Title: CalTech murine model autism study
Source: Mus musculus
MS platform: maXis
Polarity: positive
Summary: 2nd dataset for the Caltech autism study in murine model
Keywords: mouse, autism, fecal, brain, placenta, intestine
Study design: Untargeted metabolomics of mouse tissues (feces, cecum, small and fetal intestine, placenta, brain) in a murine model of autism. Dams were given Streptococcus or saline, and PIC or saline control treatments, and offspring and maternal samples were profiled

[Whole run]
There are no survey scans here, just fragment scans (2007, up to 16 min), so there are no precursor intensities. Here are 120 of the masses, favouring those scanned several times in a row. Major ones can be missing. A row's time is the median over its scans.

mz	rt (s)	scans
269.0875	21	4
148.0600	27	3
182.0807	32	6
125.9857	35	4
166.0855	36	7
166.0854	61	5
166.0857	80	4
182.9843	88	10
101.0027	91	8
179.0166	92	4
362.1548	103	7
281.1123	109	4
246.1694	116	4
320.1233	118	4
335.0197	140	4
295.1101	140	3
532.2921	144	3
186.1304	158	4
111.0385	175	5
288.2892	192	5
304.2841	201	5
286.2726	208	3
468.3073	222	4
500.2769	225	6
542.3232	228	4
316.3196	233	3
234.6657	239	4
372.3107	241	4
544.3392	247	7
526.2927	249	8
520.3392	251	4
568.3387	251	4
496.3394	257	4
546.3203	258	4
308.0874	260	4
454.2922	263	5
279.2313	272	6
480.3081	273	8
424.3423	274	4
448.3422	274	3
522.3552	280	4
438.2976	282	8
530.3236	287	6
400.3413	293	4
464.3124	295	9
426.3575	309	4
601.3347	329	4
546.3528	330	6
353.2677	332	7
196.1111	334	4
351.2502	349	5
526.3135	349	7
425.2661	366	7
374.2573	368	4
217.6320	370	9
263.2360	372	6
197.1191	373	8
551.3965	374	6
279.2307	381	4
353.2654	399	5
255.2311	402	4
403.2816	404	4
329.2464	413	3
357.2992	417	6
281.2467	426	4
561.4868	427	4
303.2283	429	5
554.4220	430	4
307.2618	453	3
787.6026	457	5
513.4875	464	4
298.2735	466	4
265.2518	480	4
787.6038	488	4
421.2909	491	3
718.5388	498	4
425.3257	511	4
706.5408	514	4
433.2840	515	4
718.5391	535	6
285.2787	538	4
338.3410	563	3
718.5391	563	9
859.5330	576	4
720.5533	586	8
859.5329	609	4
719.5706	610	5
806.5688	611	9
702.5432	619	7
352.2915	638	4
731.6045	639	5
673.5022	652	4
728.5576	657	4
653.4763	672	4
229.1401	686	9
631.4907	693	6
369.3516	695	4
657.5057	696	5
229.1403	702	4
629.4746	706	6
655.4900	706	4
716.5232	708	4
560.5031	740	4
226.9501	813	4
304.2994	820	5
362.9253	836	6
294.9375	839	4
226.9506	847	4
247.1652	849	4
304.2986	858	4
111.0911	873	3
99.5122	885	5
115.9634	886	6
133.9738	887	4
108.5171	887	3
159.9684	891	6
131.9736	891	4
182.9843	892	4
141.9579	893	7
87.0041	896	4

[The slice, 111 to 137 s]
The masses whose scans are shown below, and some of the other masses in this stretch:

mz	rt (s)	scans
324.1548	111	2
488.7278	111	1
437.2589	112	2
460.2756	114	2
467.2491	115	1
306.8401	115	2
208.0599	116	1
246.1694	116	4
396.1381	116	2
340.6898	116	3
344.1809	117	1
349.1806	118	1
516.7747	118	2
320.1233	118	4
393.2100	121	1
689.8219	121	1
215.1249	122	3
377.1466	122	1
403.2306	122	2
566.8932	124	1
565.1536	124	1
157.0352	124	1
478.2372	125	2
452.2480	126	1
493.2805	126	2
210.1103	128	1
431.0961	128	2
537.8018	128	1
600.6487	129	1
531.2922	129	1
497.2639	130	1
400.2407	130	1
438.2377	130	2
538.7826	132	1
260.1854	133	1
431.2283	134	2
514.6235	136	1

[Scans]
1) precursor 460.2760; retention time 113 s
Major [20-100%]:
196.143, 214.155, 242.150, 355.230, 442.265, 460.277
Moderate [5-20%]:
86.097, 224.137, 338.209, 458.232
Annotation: C20H38N5O7+; most likely C20H37N5O7 as [M+H]+. No structure assigned.
Assigned peaks:
  86.097 C5H12N+
  196.143 C10H18N3O+
  214.155 C10H20N3O2+
  224.137 C11H18N3O2+
  242.150 C11H20N3O3+
  338.209 C17H28N3O4+
  442.265 C20H36N5O6+
  460.277 C20H38N5O7+ (precursor)

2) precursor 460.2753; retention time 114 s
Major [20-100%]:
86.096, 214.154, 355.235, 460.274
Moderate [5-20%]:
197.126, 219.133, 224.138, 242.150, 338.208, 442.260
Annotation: C20H38N5O7+; most likely C20H37N5O7 as [M+H]+. No structure assigned.
Assigned peaks:
  86.096 C5H12N+
  214.154 C10H20N3O2+
  219.133 C9H19N2O4+
  224.138 C11H18N3O2+
  242.150 C11H20N3O3+
  338.208 C17H28N3O4+
  355.235 C17H31N4O4+
  460.274 C20H38N5O7+ (precursor)

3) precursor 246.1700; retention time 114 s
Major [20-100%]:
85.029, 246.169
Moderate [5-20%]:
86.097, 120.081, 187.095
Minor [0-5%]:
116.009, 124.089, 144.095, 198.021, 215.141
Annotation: Ion formula C12H24NO4+; adduct and structure open.
Assigned peaks:
  85.029 C4H5O2+
  86.097 C5H12N+
  120.081 C8H10N+
  187.095 C9H15O4+
  246.169 C12H24NO4+ (precursor)

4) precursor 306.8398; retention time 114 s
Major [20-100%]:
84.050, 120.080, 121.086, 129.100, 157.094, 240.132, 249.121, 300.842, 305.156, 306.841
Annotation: Formula: undetermined. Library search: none.

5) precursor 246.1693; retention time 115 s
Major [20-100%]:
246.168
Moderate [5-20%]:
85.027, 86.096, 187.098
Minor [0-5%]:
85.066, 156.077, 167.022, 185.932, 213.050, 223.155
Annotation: Ion formula C12H24NO4+; adduct and structure open.
Assigned peaks:
  85.027 C4H5O2+
  86.096 C5H12N+
  246.168 C12H24NO4+ (precursor)

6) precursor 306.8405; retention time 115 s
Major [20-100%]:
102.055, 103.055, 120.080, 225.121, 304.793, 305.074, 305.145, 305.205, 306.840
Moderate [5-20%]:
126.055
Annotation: By mass alone: 103.055 C8H7+, 102.055 C4H8NO2+. Formula: undetermined. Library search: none.

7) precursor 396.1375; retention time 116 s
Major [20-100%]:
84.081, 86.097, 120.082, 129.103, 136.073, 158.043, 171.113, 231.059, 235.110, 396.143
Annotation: By mass alone: 129.103 C6H13N2O+, 86.097 C5H12N+, 84.081 C5H10N+. Often a marker: 86.097 (leucine or isoleucine immonium), 84.081 (lysine or pipecolate immonium); isomers are possible. Formula: undetermined. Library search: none.

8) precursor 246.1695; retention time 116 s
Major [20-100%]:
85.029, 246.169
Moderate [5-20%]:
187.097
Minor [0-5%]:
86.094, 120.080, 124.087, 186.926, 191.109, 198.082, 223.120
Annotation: Ion formula C12H24NO4+; adduct and structure open.
Assigned peaks:
  85.029 C4H5O2+
  120.080 C8H10N+
  187.097 C9H15O4+
  246.169 C12H24NO4+ (precursor)

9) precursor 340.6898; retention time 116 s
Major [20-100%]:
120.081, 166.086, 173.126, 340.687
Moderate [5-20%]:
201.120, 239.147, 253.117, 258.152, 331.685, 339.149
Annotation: By mass alone: 120.081 C8H10N+. Often a marker: 120.081 (phenylalanine immonium); isomers are possible. Formula: undetermined. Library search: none.

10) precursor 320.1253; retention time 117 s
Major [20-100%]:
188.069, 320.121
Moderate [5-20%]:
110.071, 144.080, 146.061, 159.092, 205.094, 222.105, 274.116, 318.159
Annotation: Ion formula probably C15H18N3O5+.
Assigned peaks:
  110.071 C5H8N3+
  144.080 C10H10N+
  146.061 C9H8NO+
  159.092 C10H11N2+
  188.069 C11H10NO2+
  274.116 C14H16N3O3+
  320.121 C15H18N3O5+ (precursor)

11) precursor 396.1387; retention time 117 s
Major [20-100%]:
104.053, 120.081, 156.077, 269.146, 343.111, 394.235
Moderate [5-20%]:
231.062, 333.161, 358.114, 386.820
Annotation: By mass alone: 120.081 C8H10N+. Often a marker: 120.081 (phenylalanine immonium); isomers are possible. Formula: undetermined. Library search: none.

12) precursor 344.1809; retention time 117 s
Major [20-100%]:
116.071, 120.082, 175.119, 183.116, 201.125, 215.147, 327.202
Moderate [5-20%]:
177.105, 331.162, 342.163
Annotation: C15H26N3O6+; most likely C15H25N3O6 as [M+H]+. No structure assigned.

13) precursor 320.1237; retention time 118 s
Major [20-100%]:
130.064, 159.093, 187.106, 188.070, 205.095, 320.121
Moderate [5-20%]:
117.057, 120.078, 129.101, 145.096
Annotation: C15H18N3O5+; most likely C15H17N3O5 as [M+H]+. No structure assigned.

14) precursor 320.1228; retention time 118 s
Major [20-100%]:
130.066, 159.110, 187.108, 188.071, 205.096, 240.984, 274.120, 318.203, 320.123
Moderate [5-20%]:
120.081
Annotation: C15H18N3O5+; most likely C15H17N3O5 as [M+H]+. No structure assigned.

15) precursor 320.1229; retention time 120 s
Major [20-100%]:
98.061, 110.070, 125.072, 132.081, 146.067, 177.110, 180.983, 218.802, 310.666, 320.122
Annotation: C15H18N3O5+; most likely C15H17N3O5 as [M+H]+. No structure assigned. A better scan would help confirm this.
Assigned peaks:
  98.061 C5H8NO+
  110.070 C5H8N3+
  132.081 C9H10N+
  320.122 C15H18N3O5+ (precursor)
Chance of each structure for C15H17N3O5 [M+H]+:
  24% aspartyltryptophan, NC(CC(=O)O)C(=O)NC(Cc1c[nH]c2ccccc12)C(=O)O
  11% NC(CC(=O)NC(Cc1c[nH]c2ccccc12)C(=O)O)C(=O)O
  5% O=C(CCC(=O)NC(Cc1c[nH]c2ccccc12)C(=O)O)NO
  4% COC(=O)NCC(=O)NC(Cc1c[nH]c2ccccc12)C(=O)O
  56% other

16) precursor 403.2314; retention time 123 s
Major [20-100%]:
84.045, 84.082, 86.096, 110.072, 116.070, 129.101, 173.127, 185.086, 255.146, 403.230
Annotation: Ion formula probably C16H31N6O6+. This spectrum alone may not be enough to confirm it.
Assigned peaks:
  84.045 C4H6NO+
  86.096 C5H12N+
  110.072 C5H8N3+
  116.070 C5H10NO2+
  255.146 C11H19N4O3+
  403.230 C16H31N6O6+ (precursor)

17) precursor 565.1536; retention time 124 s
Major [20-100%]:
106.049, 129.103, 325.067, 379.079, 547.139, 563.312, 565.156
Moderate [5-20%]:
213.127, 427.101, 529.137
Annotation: By mass alone: 129.103 C6H13N2O+, 106.049 C3H8NO3+. Formula: undetermined. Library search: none.

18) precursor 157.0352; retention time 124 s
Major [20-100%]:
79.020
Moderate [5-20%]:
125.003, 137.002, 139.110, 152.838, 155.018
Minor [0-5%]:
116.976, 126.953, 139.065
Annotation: Ion formula probably C4H13O2S2+. A better scan would help confirm this.
Assigned peaks:
  79.020 C2H7OS+

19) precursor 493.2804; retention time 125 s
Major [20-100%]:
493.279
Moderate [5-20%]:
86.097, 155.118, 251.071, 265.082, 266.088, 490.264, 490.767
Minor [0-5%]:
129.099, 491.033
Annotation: By mass alone: 86.097 C5H12N+. Often a marker: 86.097 (leucine or isoleucine immonium); isomers are possible. Ranked ion formulas (unconfirmed): C25H41N4O4S+, score 0.10. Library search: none.

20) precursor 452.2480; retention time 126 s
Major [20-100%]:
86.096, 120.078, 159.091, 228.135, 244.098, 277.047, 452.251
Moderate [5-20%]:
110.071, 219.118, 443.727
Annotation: Ion formula probably C20H38NO10+. This spectrum alone may not be enough to confirm it.
Assigned peaks:
  219.118 C17H15+
  244.098 C14H14NO3+
  452.251 C20H38NO10+ (precursor)

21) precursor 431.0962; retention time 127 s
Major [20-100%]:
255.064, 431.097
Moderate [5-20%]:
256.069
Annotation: C21H19O10+; most likely C21H18O10 as [M+H]+. No structure assigned.
Assigned peaks:
  255.064 C15H11O4+
  431.097 C21H19O10+ (precursor)

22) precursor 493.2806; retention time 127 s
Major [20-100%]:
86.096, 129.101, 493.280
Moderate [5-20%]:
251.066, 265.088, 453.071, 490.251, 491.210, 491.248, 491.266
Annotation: By mass alone: 86.096 C5H12N+. Often a marker: 86.096 (leucine or isoleucine immonium); isomers are possible. Formula: undetermined. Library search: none.

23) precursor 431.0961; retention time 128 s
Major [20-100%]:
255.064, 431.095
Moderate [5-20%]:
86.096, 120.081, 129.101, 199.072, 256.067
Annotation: C21H19O10+; most likely C21H18O10 as [M+H]+. No structure assigned.
Assigned peaks:
  255.064 C15H11O4+
  431.095 C21H19O10+ (precursor)

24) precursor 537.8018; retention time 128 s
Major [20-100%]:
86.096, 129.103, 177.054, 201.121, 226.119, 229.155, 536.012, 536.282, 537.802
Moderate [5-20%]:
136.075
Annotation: By mass alone: 86.096 C5H12N+. Often a marker: 86.096 (leucine or isoleucine immonium); isomers are possible. Formula: undetermined. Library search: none.

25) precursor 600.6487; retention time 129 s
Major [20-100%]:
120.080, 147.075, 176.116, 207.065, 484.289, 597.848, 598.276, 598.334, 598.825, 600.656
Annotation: By mass alone: 147.075 C5H11N2O3+. Formula: undetermined. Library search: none.

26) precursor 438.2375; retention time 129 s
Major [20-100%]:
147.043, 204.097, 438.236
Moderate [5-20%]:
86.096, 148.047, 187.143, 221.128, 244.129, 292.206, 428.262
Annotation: Tentatively Dicoumaroyl Spermidine, O=C(C=Cc1ccc(O)cc1)NCCCCNCCCNC(=O)C=Cc1ccc(O)cc1 (C25H31N3O4, [M+H]+).
Assigned peaks:
  86.096 C5H12N+
  147.043 C9H7O2+
  187.143 C9H19N2O2+
  204.097 C7H14N3O4+
  221.128 C12H17N2O2+
  244.129 C10H18N3O4+
  292.206 C21H26N+
  438.236 C25H32N3O4+ (precursor)
Chance of each structure for C25H31N3O4 [M+H]+:
  52% Dicoumaroyl Spermidine, O=C(C=Cc1ccc(O)cc1)NCCCCNCCCNC(=O)C=Cc1ccc(O)cc1
  17% O=C1CC(c2ccc(O)cc2)NCCCN(C(=O)C=Cc2ccc(O)cc2)CCCCN1
  3% O=C1CC(c2ccc(O)cc2)NCCCCN(C(=O)C=Cc2ccc(O)cc2)CCCN1 (in silico)
  28% other

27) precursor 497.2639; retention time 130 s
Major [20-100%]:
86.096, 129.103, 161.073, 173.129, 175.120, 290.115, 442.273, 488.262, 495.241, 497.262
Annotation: By mass alone: 86.096 C5H12N+. Often a marker: 86.096 (leucine or isoleucine immonium); isomers are possible. Formula: undetermined. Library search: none.

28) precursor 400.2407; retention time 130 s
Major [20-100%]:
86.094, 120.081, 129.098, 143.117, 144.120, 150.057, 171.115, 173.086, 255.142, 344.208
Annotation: By mass alone: 120.081 C8H10N+. Often a marker: 120.081 (phenylalanine immonium); isomers are possible. Formula: undetermined. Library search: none.

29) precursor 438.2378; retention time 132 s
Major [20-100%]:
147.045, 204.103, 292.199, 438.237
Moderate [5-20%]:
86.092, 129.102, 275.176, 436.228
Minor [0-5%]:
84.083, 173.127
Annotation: Tentatively Dicoumaroyl Spermidine, O=C(C=Cc1ccc(O)cc1)NCCCCNCCCNC(=O)C=Cc1ccc(O)cc1 (C25H31N3O4, [M+H]+).
Assigned peaks:
  129.102 C6H13N2O+
  147.045 C9H7O2+
  173.127 C8H17N2O2+
  204.103 C12H14NO2+
  275.176 C16H23N2O2+
  292.199 C16H26N3O2+
  438.237 C25H32N3O4+ (precursor)
Chance of each structure for C25H31N3O4 [M+H]+:
  54% Dicoumaroyl Spermidine, O=C(C=Cc1ccc(O)cc1)NCCCCNCCCNC(=O)C=Cc1ccc(O)cc1
  14% O=C1CC(c2ccc(O)cc2)NCCCN(C(=O)C=Cc2ccc(O)cc2)CCCCN1
  32% other

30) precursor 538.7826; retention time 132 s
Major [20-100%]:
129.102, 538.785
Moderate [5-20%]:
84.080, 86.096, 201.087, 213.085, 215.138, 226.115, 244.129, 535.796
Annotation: By mass alone: 86.096 C5H12N+, 84.080 C5H10N+. Often a marker: 86.096 (leucine or isoleucine immonium), 84.080 (lysine or pipecolate immonium); isomers are possible. Formula: undetermined. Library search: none.

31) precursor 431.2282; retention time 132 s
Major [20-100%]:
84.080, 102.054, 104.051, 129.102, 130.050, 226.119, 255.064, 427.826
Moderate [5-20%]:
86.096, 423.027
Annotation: By mass alone: 130.050 C5H8NO3+, 102.054 C4H8NO2+, 86.096 C5H12N+, 84.080 C5H10N+. Often a marker: 86.096 (leucine or isoleucine immonium), 84.080 (lysine or pipecolate immonium); isomers are possible. Formula: undetermined. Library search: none.

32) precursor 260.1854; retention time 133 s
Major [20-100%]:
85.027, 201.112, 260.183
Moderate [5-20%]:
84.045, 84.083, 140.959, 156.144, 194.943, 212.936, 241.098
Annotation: Ion formula probably C13H26NO4+.
Assigned peaks:
  84.045 C4H6NO+
  85.027 C4H5O2+
  201.112 C10H17O4+
  260.183 C13H26NO4+ (precursor)

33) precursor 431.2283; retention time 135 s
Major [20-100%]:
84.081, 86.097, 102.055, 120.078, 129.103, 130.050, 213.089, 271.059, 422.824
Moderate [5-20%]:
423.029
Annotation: By mass alone: 130.050 C5H8NO3+, 129.103 C6H13N2O+, 102.055 C4H8NO2+, 86.097 C5H12N+, 84.081 C5H10N+. Often a marker: 86.097 (leucine or isoleucine immonium), 84.081 (lysine or pipecolate immonium); isomers are possible. Formula: undetermined. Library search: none.

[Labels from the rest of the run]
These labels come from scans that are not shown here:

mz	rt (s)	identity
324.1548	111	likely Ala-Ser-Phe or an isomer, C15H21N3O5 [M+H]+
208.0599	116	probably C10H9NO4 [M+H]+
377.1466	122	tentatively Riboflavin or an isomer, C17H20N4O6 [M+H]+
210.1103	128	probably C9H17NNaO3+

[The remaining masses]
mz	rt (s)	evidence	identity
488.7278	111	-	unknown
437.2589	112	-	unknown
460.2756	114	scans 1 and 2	probably C20H37N5O7 [M+H]+
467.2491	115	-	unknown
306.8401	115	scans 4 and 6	unknown
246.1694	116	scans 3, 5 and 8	C12H24NO4+
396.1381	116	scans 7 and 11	unknown
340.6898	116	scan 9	unknown
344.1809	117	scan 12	probably C15H25N3O6 [M+H]+
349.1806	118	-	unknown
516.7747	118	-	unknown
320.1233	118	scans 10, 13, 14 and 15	probably C15H17N3O5 [M+H]+
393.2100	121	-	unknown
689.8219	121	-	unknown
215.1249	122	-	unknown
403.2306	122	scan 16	tentatively C16H31N6O6+
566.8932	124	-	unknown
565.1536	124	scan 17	unknown
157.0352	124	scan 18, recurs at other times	tentatively C4H13O2S2+ (perhaps background, or a peak's tail)
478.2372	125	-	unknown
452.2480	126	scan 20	tentatively C20H38NO10+
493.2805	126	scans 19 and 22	unknown
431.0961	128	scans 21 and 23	probably C21H18O10 [M+H]+
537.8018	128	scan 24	unknown
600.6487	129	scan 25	unknown
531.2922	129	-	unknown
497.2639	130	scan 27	unknown
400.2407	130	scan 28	unknown
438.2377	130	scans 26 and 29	tentatively Dicoumaroyl Spermidine, C25H31N3O4 [M+H]+
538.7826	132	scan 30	unknown
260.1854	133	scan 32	tentatively C13H26NO4+
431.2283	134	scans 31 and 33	unknown
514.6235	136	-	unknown